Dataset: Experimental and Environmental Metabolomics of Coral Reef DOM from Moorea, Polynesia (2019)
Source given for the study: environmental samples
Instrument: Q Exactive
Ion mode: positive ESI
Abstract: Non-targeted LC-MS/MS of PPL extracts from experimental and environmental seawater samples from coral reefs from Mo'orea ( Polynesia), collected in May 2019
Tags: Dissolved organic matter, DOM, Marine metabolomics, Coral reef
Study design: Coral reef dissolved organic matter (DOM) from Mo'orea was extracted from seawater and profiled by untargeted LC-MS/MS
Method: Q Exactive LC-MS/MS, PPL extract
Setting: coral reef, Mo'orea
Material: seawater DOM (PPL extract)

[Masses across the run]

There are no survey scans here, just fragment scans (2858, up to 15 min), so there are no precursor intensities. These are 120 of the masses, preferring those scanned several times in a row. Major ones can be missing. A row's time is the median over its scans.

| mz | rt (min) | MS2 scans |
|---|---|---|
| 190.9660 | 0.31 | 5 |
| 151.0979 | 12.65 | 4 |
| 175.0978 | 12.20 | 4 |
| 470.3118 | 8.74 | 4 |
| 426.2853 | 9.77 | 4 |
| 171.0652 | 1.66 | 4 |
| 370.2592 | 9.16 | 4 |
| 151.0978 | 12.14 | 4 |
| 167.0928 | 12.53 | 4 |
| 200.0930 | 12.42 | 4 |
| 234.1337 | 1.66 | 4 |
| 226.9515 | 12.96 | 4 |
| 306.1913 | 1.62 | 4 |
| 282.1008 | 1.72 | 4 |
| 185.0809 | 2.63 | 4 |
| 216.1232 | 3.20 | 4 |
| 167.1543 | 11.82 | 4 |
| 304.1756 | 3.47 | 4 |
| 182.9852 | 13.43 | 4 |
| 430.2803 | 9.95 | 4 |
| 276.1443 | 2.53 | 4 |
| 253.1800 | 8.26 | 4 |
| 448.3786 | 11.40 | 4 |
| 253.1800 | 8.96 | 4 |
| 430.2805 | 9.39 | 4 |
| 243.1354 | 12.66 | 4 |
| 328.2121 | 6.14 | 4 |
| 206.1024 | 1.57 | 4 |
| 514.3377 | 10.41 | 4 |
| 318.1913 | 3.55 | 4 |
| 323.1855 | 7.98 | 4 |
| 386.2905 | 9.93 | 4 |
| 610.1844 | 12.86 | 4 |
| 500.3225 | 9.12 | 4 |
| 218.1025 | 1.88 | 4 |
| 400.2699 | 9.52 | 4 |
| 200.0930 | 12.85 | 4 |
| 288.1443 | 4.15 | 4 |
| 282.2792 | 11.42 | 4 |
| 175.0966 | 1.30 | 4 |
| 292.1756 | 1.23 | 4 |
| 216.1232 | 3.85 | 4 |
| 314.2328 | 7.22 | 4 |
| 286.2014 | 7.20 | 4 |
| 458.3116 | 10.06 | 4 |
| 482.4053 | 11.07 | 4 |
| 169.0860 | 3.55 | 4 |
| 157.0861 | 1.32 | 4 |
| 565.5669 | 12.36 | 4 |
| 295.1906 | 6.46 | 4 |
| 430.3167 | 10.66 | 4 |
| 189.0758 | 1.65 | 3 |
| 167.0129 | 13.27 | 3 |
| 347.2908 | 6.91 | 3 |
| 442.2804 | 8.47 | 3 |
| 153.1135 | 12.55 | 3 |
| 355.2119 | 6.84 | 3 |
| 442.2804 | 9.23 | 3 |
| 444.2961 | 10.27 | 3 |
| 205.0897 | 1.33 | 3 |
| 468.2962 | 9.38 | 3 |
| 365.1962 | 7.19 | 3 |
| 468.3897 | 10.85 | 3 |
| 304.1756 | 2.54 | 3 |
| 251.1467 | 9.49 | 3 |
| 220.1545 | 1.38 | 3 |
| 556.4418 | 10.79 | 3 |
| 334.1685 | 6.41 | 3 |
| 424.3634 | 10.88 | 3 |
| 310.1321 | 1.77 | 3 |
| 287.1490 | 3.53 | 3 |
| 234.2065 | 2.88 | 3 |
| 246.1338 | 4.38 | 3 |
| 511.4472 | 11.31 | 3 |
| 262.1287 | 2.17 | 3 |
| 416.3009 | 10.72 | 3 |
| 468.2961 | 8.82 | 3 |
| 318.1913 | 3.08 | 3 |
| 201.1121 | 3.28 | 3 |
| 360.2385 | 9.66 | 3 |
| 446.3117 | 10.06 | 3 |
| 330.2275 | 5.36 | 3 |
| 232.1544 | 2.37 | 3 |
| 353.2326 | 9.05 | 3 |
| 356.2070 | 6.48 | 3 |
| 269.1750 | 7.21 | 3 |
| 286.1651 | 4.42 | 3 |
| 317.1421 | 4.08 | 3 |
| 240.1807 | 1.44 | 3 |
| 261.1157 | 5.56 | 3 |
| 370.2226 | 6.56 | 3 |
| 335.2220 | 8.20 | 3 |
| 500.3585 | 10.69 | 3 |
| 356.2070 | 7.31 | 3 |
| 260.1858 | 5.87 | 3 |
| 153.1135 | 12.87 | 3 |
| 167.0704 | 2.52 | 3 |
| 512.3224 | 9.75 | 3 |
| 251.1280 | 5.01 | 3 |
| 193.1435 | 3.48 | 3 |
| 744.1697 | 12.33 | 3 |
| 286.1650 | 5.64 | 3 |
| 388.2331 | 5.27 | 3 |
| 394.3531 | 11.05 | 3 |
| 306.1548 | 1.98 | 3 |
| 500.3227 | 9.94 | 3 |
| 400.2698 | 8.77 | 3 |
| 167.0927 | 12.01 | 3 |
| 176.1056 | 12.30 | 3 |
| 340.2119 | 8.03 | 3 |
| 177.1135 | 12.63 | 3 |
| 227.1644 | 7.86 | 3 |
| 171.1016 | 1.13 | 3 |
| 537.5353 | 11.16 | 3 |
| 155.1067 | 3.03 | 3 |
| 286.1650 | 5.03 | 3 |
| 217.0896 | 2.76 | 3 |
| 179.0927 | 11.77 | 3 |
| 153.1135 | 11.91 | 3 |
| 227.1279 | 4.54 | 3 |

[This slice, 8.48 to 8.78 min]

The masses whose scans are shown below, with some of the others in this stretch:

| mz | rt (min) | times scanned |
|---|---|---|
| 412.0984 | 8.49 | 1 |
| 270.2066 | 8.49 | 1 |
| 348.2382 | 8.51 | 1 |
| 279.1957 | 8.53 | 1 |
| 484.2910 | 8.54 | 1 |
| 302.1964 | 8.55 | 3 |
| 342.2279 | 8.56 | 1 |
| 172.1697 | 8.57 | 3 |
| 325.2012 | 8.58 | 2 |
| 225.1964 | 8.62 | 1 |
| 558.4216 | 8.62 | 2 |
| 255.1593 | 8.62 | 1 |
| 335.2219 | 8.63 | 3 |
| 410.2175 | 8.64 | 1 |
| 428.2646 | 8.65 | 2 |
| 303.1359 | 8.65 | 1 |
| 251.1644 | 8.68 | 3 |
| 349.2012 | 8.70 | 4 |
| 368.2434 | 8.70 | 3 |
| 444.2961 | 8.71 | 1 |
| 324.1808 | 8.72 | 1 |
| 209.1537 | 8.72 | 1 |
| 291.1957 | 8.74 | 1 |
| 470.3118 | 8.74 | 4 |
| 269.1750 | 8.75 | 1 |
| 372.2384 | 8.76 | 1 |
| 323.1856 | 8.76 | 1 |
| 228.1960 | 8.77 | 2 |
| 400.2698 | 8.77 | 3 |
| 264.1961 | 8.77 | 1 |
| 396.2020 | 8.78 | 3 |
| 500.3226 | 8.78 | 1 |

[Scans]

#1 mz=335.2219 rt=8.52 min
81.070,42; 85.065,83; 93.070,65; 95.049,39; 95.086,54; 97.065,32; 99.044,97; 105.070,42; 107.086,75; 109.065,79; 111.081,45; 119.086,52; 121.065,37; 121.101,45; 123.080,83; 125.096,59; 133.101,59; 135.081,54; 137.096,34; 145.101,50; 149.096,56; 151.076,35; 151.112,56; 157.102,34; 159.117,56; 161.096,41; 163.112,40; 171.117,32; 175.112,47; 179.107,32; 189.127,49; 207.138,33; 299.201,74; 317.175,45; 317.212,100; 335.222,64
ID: The ion is C20H31O4+. (p = 1.00).
Annotated peaks:
  335.222 C20H31O4+ precursor
  317.212 C20H29O3+ loss of H2O
  299.201 C20H27O2+ loss of 2 H2O
  207.138 C13H19O2+
  189.127 C13H17O+
  179.107 C11H15O2+
  175.112 C12H15O+
  171.117 C13H15+
  163.112 C11H15O+
  161.096 C11H13O+
  159.117 C12H15+
  157.102 C12H13+
  151.112 C10H15O+
  151.076 C9H11O2+
  145.101 C11H13+
  137.096 C9H13O+
  125.096 C8H13O+
  121.065 C8H9O+
  119.086 C9H11+
  111.081 C7H11O+
  109.065 C7H9O+
  107.086 C8H11+
  105.070 C8H9+
  99.044 C5H7O2+
  97.065 C6H9O+
  95.086 C7H11+
  95.049 C6H7O+
  93.070 C7H9+
  85.065 C5H9O+
  81.070 C6H9+

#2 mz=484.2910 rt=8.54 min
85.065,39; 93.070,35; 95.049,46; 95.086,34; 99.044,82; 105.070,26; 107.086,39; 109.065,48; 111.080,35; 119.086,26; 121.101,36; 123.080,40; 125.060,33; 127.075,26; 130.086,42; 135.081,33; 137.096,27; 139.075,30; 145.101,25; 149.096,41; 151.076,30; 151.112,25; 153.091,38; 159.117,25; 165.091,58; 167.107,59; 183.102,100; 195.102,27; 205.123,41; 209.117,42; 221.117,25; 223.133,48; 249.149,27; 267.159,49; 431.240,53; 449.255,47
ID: The ion is C25H42NO8+. (p = 0.97).
Annotated peaks:
  449.255 C25H37O7+ loss of H2O + NH3
  267.159 C15H23O4+
  249.149 C15H21O3+
  223.133 C13H19O3+
  221.117 C13H17O3+
  209.117 C12H17O3+
  205.123 C13H17O2+
  195.102 C11H15O3+
  183.102 C10H15O3+
  167.107 C10H15O2+
  159.117 C12H15+
  151.112 C10H15O+
  151.076 C9H11O2+
  145.101 C11H13+
  137.096 C9H13O+
  127.075 C7H11O2+
  119.086 C9H11+
  111.080 C7H11O+
  109.065 C7H9O+
  107.086 C8H11+
  105.070 C8H9+
  99.044 C5H7O2+
  95.086 C7H11+
  95.049 C6H7O+
  93.070 C7H9+
  85.065 C5H9O+

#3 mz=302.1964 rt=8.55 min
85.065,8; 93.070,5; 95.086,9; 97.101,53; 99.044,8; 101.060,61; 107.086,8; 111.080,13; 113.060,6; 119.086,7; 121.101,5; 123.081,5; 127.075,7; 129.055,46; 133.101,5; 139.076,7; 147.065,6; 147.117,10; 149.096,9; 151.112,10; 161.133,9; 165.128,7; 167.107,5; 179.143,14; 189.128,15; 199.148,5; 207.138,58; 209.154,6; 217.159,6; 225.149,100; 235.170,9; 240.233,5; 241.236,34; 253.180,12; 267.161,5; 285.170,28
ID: C15H28NO5+; most likely C15H24O5 as [M+NH4]+. No structure assigned. (p = 0.99).
Annotated peaks:
  285.170 C15H25O5+ loss of NH3
  225.149 C13H21O3+ loss of C2H7NO2
  209.154 C13H21O2+ loss of C2H7NO3
  207.138 C13H19O2+
  189.128 C13H17O+
  179.143 C12H19O+
  167.107 C10H15O2+
  165.128 C11H17O+
  161.133 C12H17+
  151.112 C10H15O+
  147.117 C11H15+
  147.065 C6H11O4+
  129.055 C6H9O3+
  127.075 C7H11O2+
  119.086 C9H11+
  113.060 C6H9O2+
  111.080 C7H11O+
  107.086 C8H11+
  101.060 C5H9O2+
  99.044 C5H7O2+
  97.101 C7H13+
  95.086 C7H11+
  93.070 C7H9+
  85.065 C5H9O+

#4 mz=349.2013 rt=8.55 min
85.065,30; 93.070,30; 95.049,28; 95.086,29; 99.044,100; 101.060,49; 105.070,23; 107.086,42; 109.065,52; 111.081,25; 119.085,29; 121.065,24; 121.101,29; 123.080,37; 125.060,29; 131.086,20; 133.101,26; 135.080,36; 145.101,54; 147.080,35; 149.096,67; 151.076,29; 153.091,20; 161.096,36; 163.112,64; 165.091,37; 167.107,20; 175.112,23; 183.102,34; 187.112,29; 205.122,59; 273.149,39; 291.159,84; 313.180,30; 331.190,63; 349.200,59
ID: The ion is C20H29O5+. (p = 0.99).
Annotated peaks:
  349.200 C20H29O5+ precursor
  331.190 C20H27O4+ loss of H2O
  313.180 C20H25O3+ loss of 2 H2O
  291.159 C17H23O4+ loss of C3H6O
  273.149 C17H21O3+ loss of C3H8O2
  205.122 C13H17O2+
  187.112 C13H15O+
  183.102 C10H15O3+
  175.112 C12H15O+
  167.107 C10H15O2+
  163.112 C11H15O+
  161.096 C11H13O+
  151.076 C9H11O2+
  147.080 C10H11O+
  145.101 C11H13+
  131.086 C10H11+
  121.065 C8H9O+
  119.085 C9H11+
  111.081 C7H11O+
  109.065 C7H9O+
  107.086 C8H11+
  105.070 C8H9+
  101.060 C5H9O2+
  99.044 C5H7O2+
  95.086 C7H11+
  95.049 C6H7O+
  93.070 C7H9+
  85.065 C5H9O+

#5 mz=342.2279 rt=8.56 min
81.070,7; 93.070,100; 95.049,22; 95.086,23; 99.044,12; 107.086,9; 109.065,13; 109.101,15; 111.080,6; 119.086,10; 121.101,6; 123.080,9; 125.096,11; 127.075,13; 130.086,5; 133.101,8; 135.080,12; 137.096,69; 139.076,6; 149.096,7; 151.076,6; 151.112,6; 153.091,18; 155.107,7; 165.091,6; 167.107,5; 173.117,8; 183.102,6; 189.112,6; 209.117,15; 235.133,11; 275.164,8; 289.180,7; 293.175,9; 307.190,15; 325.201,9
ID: The ion is C18H32NO5+. (p = 1.00).
Annotated peaks:
  325.201 C18H29O5+ loss of NH3
  293.175 C17H25O4+
  289.180 C18H25O3+ loss of 2 H2O + NH3
  275.164 C17H23O3+
  209.117 C12H17O3+
  189.112 C9H17O4+
  183.102 C10H15O3+
  173.117 C9H17O3+
  167.107 C10H15O2+
  155.107 C9H15O2+
  151.112 C10H15O+
  151.076 C9H11O2+
  137.096 C9H13O+
  127.075 C7H11O2+
  125.096 C8H13O+
  119.086 C9H11+
  111.080 C7H11O+
  109.101 C8H13+
  109.065 C7H9O+
  107.086 C8H11+
  99.044 C5H7O2+
  95.086 C7H11+
  95.049 C6H7O+
  93.070 C7H9+
  81.070 C6H9+

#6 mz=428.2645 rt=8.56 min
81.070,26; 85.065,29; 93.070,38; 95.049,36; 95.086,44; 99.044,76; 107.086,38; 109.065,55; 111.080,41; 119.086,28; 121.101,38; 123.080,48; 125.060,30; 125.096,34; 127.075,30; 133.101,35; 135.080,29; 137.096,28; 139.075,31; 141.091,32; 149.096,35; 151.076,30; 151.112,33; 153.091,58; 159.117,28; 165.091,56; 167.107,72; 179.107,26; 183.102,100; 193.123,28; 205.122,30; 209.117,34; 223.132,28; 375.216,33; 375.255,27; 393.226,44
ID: The ion is C22H38NO7+. (p = 0.99).
Annotated peaks:
  393.226 C22H33O6+ loss of H2O + NH3
  375.216 C22H31O5+ loss of 2 H2O + NH3
  223.132 C13H19O3+
  209.117 C12H17O3+
  205.122 C13H17O2+
  193.123 C12H17O2+
  183.102 C10H15O3+
  179.107 C11H15O2+
  167.107 C10H15O2+
  159.117 C12H15+
  151.112 C10H15O+
  151.076 C9H11O2+
  141.091 C8H13O2+
  137.096 C9H13O+
  127.075 C7H11O2+
  125.096 C8H13O+
  119.086 C9H11+
  111.080 C7H11O+
  109.065 C7H9O+
  107.086 C8H11+
  99.044 C5H7O2+
  95.086 C7H11+
  95.049 C6H7O+
  93.070 C7H9+
  85.065 C5H9O+
  81.070 C6H9+

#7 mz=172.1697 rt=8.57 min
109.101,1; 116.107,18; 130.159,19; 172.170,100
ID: C10H22NO+; most likely C10H21NO as [M+H]+. No structure assigned. (p = 0.98).
Annotated peaks:
  172.170 C10H22NO+ precursor
  130.159 C8H20N+ loss of C2H2O
  116.107 C6H14NO+ loss of C4H8
Chance of each structure for C10H21NO [M+H]+:
  N,N-Dibutylacetamide, CCCCN(CCCC)C(C)=O: 17%
  none of these: 83%

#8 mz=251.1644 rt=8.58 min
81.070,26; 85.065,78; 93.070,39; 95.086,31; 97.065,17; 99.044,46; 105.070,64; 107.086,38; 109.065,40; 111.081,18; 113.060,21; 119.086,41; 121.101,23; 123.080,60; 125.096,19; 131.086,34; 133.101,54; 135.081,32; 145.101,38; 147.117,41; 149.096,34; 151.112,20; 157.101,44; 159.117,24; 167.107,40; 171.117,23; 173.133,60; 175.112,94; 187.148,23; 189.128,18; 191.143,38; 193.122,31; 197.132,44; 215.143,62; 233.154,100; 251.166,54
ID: Level 3: C15H22O3 | [M+H]+ | 6,7-bis(hydroxymethyl)-4,9a-dimethyl-2,7,8,9-tetrahydro-1H-benzo[7]annulen-3-one or isomer | CC1=C2C=C(CO)C(CO)CCC2(C)CCC1=O.
Annotated peaks:
  251.166 C15H23O3+ precursor
  233.154 C15H21O2+ loss of H2O
  215.143 C15H19O+ loss of 2 H2O
  197.132 C15H17+ loss of 3 H2O
  191.143 C13H19O+ loss of C2H4O2
  189.128 C13H17O+ loss of C2H6O2
  187.148 C14H19+ loss of CH2O2 + H2O
  175.112 C12H15O+ loss of C3H8O2
  173.133 C13H17+ loss of C2H6O3
  171.117 C13H15+
  159.117 C12H15+ loss of C3H8O3
  157.101 C12H13+
  147.117 C11H15+
  145.101 C11H13+
  131.086 C10H11+
  119.086 C9H11+
  111.081 C7H11O+
  109.065 C7H9O+
  107.086 C8H11+
  105.070 C8H9+
  97.065 C6H9O+
  95.086 C7H11+
  93.070 C7H9+
  81.070 C6H9+

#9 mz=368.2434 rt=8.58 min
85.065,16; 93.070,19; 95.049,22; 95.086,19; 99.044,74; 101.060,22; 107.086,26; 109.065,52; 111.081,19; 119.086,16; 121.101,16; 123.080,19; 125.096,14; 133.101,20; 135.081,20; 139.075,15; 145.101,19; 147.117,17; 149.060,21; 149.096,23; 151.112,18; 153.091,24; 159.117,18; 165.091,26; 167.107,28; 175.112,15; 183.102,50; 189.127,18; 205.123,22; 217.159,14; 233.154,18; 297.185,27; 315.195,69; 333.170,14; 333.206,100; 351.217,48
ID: C20H34NO5+; most likely C20H30O5 as [M+NH4]+. No structure assigned. (p = 0.98).
Annotated peaks:
  351.217 C20H31O5+ loss of NH3
  333.206 C20H29O4+ loss of H2O + NH3
  315.195 C20H27O3+ loss of 2 H2O + NH3
  297.185 C20H25O2+
  233.154 C15H21O2+
  217.159 C15H21O+
  205.123 C13H17O2+
  189.127 C13H17O+
  183.102 C10H15O3+
  175.112 C12H15O+
  167.107 C10H15O2+
  159.117 C12H15+
  151.112 C10H15O+
  149.060 C9H9O2+
  147.117 C11H15+
  145.101 C11H13+
  125.096 C8H13O+
  119.086 C9H11+
  111.081 C7H11O+
  109.065 C7H9O+
  107.086 C8H11+
  101.060 C5H9O2+
  99.044 C5H7O2+
  95.086 C7H11+
  95.049 C6H7O+
  93.070 C7H9+
  85.065 C5H9O+

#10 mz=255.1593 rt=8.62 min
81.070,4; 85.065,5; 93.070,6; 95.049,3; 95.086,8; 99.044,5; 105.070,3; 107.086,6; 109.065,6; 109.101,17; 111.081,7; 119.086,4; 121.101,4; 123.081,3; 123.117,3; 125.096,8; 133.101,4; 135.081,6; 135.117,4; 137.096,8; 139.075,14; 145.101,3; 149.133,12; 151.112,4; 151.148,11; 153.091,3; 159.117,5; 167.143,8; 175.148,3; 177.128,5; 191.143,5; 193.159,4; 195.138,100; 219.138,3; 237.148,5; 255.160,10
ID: The ion is C14H23O4+. (p = 0.99).
Annotated peaks:
  255.160 C14H23O4+ precursor
  237.148 C14H21O3+ loss of H2O
  195.138 C12H19O2+ loss of C2H4O2
  193.159 C13H21O+ loss of CH2O3
  191.143 C13H19O+ loss of CH2O2 + H2O
  177.128 C12H17O+ loss of C2H6O3
  167.143 C11H19O+ loss of C3H4O3
  159.117 C12H15+
  151.148 C11H19+
  149.133 C11H17+
  137.096 C9H13O+
  135.117 C10H15+
  125.096 C8H13O+
  111.081 C7H11O+
  109.101 C8H13+
  109.065 C7H9O+
  107.086 C8H11+
  99.044 C5H7O2+
  95.086 C7H11+
  93.070 C7H9+
  85.065 C5H9O+

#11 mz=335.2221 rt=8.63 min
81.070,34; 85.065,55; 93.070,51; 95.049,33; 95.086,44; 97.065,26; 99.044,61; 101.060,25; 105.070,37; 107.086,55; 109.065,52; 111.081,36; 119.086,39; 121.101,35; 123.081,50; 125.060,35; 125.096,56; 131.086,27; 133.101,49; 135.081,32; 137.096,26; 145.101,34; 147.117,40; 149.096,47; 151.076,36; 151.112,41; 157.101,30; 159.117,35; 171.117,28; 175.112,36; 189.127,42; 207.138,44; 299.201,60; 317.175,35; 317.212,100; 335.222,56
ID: The ion is C20H31O4+. (p = 1.00).
Annotated peaks:
  335.222 C20H31O4+ precursor
  317.212 C20H29O3+ loss of H2O
  299.201 C20H27O2+ loss of 2 H2O
  207.138 C13H19O2+
  189.127 C13H17O+
  175.112 C12H15O+
  171.117 C13H15+
  159.117 C12H15+
  157.101 C12H13+
  151.112 C10H15O+
  151.076 C9H11O2+
  147.117 C11H15+
  145.101 C11H13+
  137.096 C9H13O+
  131.086 C10H11+
  125.096 C8H13O+
  119.086 C9H11+
  111.081 C7H11O+
  109.065 C7H9O+
  107.086 C8H11+
  105.070 C8H9+
  101.060 C5H9O2+
  99.044 C5H7O2+
  97.065 C6H9O+
  95.086 C7H11+
  95.049 C6H7O+
  93.070 C7H9+
  85.065 C5H9O+
  81.070 C6H9+

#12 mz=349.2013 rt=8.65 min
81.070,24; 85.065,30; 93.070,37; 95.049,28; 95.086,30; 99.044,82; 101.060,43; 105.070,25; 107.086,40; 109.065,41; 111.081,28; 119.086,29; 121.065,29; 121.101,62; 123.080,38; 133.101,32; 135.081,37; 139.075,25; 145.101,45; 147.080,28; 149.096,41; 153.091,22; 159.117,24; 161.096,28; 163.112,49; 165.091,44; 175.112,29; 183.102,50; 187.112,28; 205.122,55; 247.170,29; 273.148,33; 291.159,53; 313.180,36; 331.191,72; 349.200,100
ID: The ion is C20H29O5+. (p = 0.99).
Annotated peaks:
  349.200 C20H29O5+ precursor
  331.191 C20H27O4+ loss of H2O
  313.180 C20H25O3+ loss of 2 H2O
  291.159 C17H23O4+ loss of C3H6O
  273.148 C17H21O3+ loss of C3H8O2
  247.170 C16H23O2+
  205.122 C13H17O2+
  187.112 C13H15O+
  183.102 C10H15O3+
  175.112 C12H15O+
  163.112 C11H15O+
  161.096 C11H13O+
  159.117 C12H15+
  147.080 C10H11O+
  145.101 C11H13+
  121.065 C8H9O+
  119.086 C9H11+
  111.081 C7H11O+
  109.065 C7H9O+
  107.086 C8H11+
  105.070 C8H9+
  101.060 C5H9O2+
  99.044 C5H7O2+
  95.086 C7H11+
  95.049 C6H7O+
  93.070 C7H9+
  85.065 C5H9O+
  81.070 C6H9+

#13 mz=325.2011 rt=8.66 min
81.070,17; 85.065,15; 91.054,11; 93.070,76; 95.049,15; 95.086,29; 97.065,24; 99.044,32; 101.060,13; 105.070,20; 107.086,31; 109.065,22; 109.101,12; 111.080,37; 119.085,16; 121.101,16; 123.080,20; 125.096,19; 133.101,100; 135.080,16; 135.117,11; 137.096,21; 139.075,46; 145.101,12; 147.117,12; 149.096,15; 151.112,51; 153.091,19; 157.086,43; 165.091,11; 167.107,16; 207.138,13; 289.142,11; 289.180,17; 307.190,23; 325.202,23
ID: The ion is C18H29O5+. (p = 1.00).
Annotated peaks:
  325.202 C18H29O5+ precursor
  307.190 C18H27O4+ loss of H2O
  289.180 C18H25O3+ loss of 2 H2O
  207.138 C13H19O2+
  167.107 C10H15O2+
  157.086 C8H13O3+
  151.112 C10H15O+
  147.117 C11H15+
  145.101 C11H13+
  137.096 C9H13O+
  135.117 C10H15+
  125.096 C8H13O+
  119.085 C9H11+
  111.080 C7H11O+
  109.101 C8H13+
  109.065 C7H9O+
  107.086 C8H11+
  105.070 C8H9+
  101.060 C5H9O2+
  99.044 C5H7O2+
  97.065 C6H9O+
  95.086 C7H11+
  95.049 C6H7O+
  93.070 C7H9+
  91.054 C7H7+
  85.065 C5H9O+
  81.070 C6H9+

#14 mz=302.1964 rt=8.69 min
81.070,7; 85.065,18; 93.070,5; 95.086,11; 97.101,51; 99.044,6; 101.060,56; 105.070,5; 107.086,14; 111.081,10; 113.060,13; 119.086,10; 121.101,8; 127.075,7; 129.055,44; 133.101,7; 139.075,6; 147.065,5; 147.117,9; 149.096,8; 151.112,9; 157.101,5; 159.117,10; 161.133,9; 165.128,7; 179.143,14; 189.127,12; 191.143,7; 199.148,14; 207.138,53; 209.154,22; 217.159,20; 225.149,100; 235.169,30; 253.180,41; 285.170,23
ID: The ion is C15H28NO5+. (p = 1.00).
Annotated peaks:
  285.170 C15H25O5+ loss of NH3
  225.149 C13H21O3+ loss of C2H7NO2
  209.154 C13H21O2+ loss of C2H7NO3
  207.138 C13H19O2+
  191.143 C13H19O+
  189.127 C13H17O+
  179.143 C12H19O+
  165.128 C11H17O+
  161.133 C12H17+
  159.117 C12H15+
  157.101 C12H13+
  151.112 C10H15O+
  147.117 C11H15+
  147.065 C6H11O4+
  129.055 C6H9O3+
  127.075 C7H11O2+
  119.086 C9H11+
  113.060 C6H9O2+
  111.081 C7H11O+
  107.086 C8H11+
  105.070 C8H9+
  101.060 C5H9O2+
  99.044 C5H7O2+
  97.101 C7H13+
  95.086 C7H11+
  93.070 C7H9+
  85.065 C5H9O+
  81.070 C6H9+

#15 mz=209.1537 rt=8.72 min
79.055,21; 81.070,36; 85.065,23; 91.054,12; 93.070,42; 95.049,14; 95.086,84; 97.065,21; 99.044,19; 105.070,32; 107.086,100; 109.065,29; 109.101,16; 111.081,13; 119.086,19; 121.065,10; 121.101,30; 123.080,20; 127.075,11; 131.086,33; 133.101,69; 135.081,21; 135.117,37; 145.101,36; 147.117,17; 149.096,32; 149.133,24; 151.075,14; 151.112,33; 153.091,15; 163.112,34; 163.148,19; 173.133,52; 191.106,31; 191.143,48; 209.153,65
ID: The ion is C13H21O2+. (p = 1.00).
Annotated peaks:
  209.153 C13H21O2+ precursor
  191.143 C13H19O+ loss of H2O
  173.133 C13H17+ loss of 2 H2O
  163.148 C12H19+ loss of CH2O2
  163.112 C11H15O+ loss of C2H6O
  151.112 C10H15O+ loss of C3H6O
  151.075 C9H11O2+ loss of C4H10
  149.133 C11H17+ loss of C2H4O2
  147.117 C11H15+ loss of C2H6O2
  145.101 C11H13+
  135.117 C10H15+ loss of C3H6O2
  131.086 C10H11+
  127.075 C7H11O2+ loss of C6H10
  121.065 C8H9O+ loss of C5H12O
  119.086 C9H11+ loss of C4H10O2
  111.081 C7H11O+ loss of C6H10O
  109.101 C8H13+
  109.065 C7H9O+
  107.086 C8H11+
  105.070 C8H9+
  99.044 C5H7O2+
  97.065 C6H9O+
  95.086 C7H11+
  95.049 C6H7O+
  93.070 C7H9+
  91.054 C7H7+
  85.065 C5H9O+
  81.070 C6H9+
  79.055 C6H7+

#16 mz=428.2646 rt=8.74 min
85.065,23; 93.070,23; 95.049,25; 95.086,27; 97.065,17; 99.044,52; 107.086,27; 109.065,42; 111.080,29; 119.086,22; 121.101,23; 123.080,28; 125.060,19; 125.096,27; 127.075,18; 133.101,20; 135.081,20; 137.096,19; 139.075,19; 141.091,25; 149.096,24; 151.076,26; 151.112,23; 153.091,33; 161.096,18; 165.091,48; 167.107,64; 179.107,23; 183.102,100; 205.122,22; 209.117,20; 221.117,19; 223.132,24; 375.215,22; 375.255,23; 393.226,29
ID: C22H38NO7+; most likely C22H34O7 as [M+NH4]+. No structure assigned. (p = 0.97).
Annotated peaks:
  393.226 C22H33O6+ loss of H2O + NH3
  223.132 C13H19O3+
  221.117 C13H17O3+
  209.117 C12H17O3+
  205.122 C13H17O2+
  183.102 C10H15O3+
  179.107 C11H15O2+
  167.107 C10H15O2+
  161.096 C11H13O+
  151.112 C10H15O+
  151.076 C9H11O2+
  141.091 C8H13O2+
  137.096 C9H13O+
  127.075 C7H11O2+
  125.096 C8H13O+
  119.086 C9H11+
  111.080 C7H11O+
  109.065 C7H9O+
  107.086 C8H11+
  99.044 C5H7O2+
  97.065 C6H9O+
  95.086 C7H11+
  95.049 C6H7O+
  93.070 C7H9+
  85.065 C5H9O+

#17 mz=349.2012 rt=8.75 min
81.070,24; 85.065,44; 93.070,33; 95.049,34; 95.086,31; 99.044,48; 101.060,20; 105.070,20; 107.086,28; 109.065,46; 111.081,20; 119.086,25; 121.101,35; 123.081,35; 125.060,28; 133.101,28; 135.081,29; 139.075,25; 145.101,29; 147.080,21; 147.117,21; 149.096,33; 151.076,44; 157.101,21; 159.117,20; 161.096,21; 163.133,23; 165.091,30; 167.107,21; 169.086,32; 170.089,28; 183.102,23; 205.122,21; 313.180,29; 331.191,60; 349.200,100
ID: The ion is C20H29O5+. (p = 0.99).
Annotated peaks:
  349.200 C20H29O5+ precursor
  331.191 C20H27O4+ loss of H2O
  313.180 C20H25O3+ loss of 2 H2O
  205.122 C13H17O2+
  183.102 C10H15O3+
  169.086 C9H13O3+
  167.107 C10H15O2+
  163.133 C8H19O3+
  161.096 C11H13O+
  159.117 C12H15+
  157.101 C12H13+
  151.076 C9H11O2+
  147.117 C11H15+
  147.080 C10H11O+
  145.101 C11H13+
  119.086 C9H11+
  111.081 C7H11O+
  109.065 C7H9O+
  107.086 C8H11+
  105.070 C8H9+
  101.060 C5H9O2+
  99.044 C5H7O2+
  95.086 C7H11+
  95.049 C6H7O+
  93.070 C7H9+
  85.065 C5H9O+
  81.070 C6H9+

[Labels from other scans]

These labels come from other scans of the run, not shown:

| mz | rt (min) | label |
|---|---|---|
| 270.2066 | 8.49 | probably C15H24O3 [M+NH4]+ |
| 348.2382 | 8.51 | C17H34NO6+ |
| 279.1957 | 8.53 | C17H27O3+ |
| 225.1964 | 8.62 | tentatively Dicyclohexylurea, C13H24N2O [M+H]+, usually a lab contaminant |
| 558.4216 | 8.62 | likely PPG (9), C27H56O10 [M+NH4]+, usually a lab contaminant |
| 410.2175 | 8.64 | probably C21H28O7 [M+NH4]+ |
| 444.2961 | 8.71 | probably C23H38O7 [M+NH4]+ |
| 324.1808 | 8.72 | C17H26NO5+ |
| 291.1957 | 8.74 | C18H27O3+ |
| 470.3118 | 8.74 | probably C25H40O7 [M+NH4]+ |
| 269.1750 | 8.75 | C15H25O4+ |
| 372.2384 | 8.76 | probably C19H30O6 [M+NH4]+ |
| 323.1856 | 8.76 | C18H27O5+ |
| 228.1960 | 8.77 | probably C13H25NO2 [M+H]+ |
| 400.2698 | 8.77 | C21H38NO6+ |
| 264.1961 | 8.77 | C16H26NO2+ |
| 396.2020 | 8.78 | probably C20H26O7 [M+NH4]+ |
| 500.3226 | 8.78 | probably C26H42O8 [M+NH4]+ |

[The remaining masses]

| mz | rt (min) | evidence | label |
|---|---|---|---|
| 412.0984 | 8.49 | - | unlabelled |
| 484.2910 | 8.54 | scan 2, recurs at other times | C25H42NO8+ (perhaps background, or a peak's tail) |
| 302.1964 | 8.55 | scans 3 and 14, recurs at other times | probably C15H24O5 [M+NH4]+ (perhaps background, or a peak's tail) |
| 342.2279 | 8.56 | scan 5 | C18H32NO5+ |
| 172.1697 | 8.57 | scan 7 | probably C10H21NO [M+H]+ |
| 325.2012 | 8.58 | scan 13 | C18H29O5+ |
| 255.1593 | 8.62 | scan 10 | C14H23O4+ |
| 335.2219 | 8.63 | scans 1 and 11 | C20H31O4+ |
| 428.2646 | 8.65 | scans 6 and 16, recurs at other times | probably C22H34O7 [M+NH4]+ (perhaps background, or a peak's tail) |
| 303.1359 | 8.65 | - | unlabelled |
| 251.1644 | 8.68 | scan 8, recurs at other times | tentatively 6,7-bis(hydroxymethyl)-4,9a-dimethyl-2,7,8,9-tetrahydro-1H-benzo[7]annulen-3-one or an isomer, C15H22O3 [M+H]+ (perhaps background, or a peak's tail) |
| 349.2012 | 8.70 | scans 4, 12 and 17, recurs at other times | C20H29O5+ (perhaps background, or a peak's tail) |
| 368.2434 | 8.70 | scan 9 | probably C20H30O5 [M+NH4]+ |
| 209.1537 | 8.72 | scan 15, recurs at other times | C13H21O2+ (perhaps background, or a peak's tail) |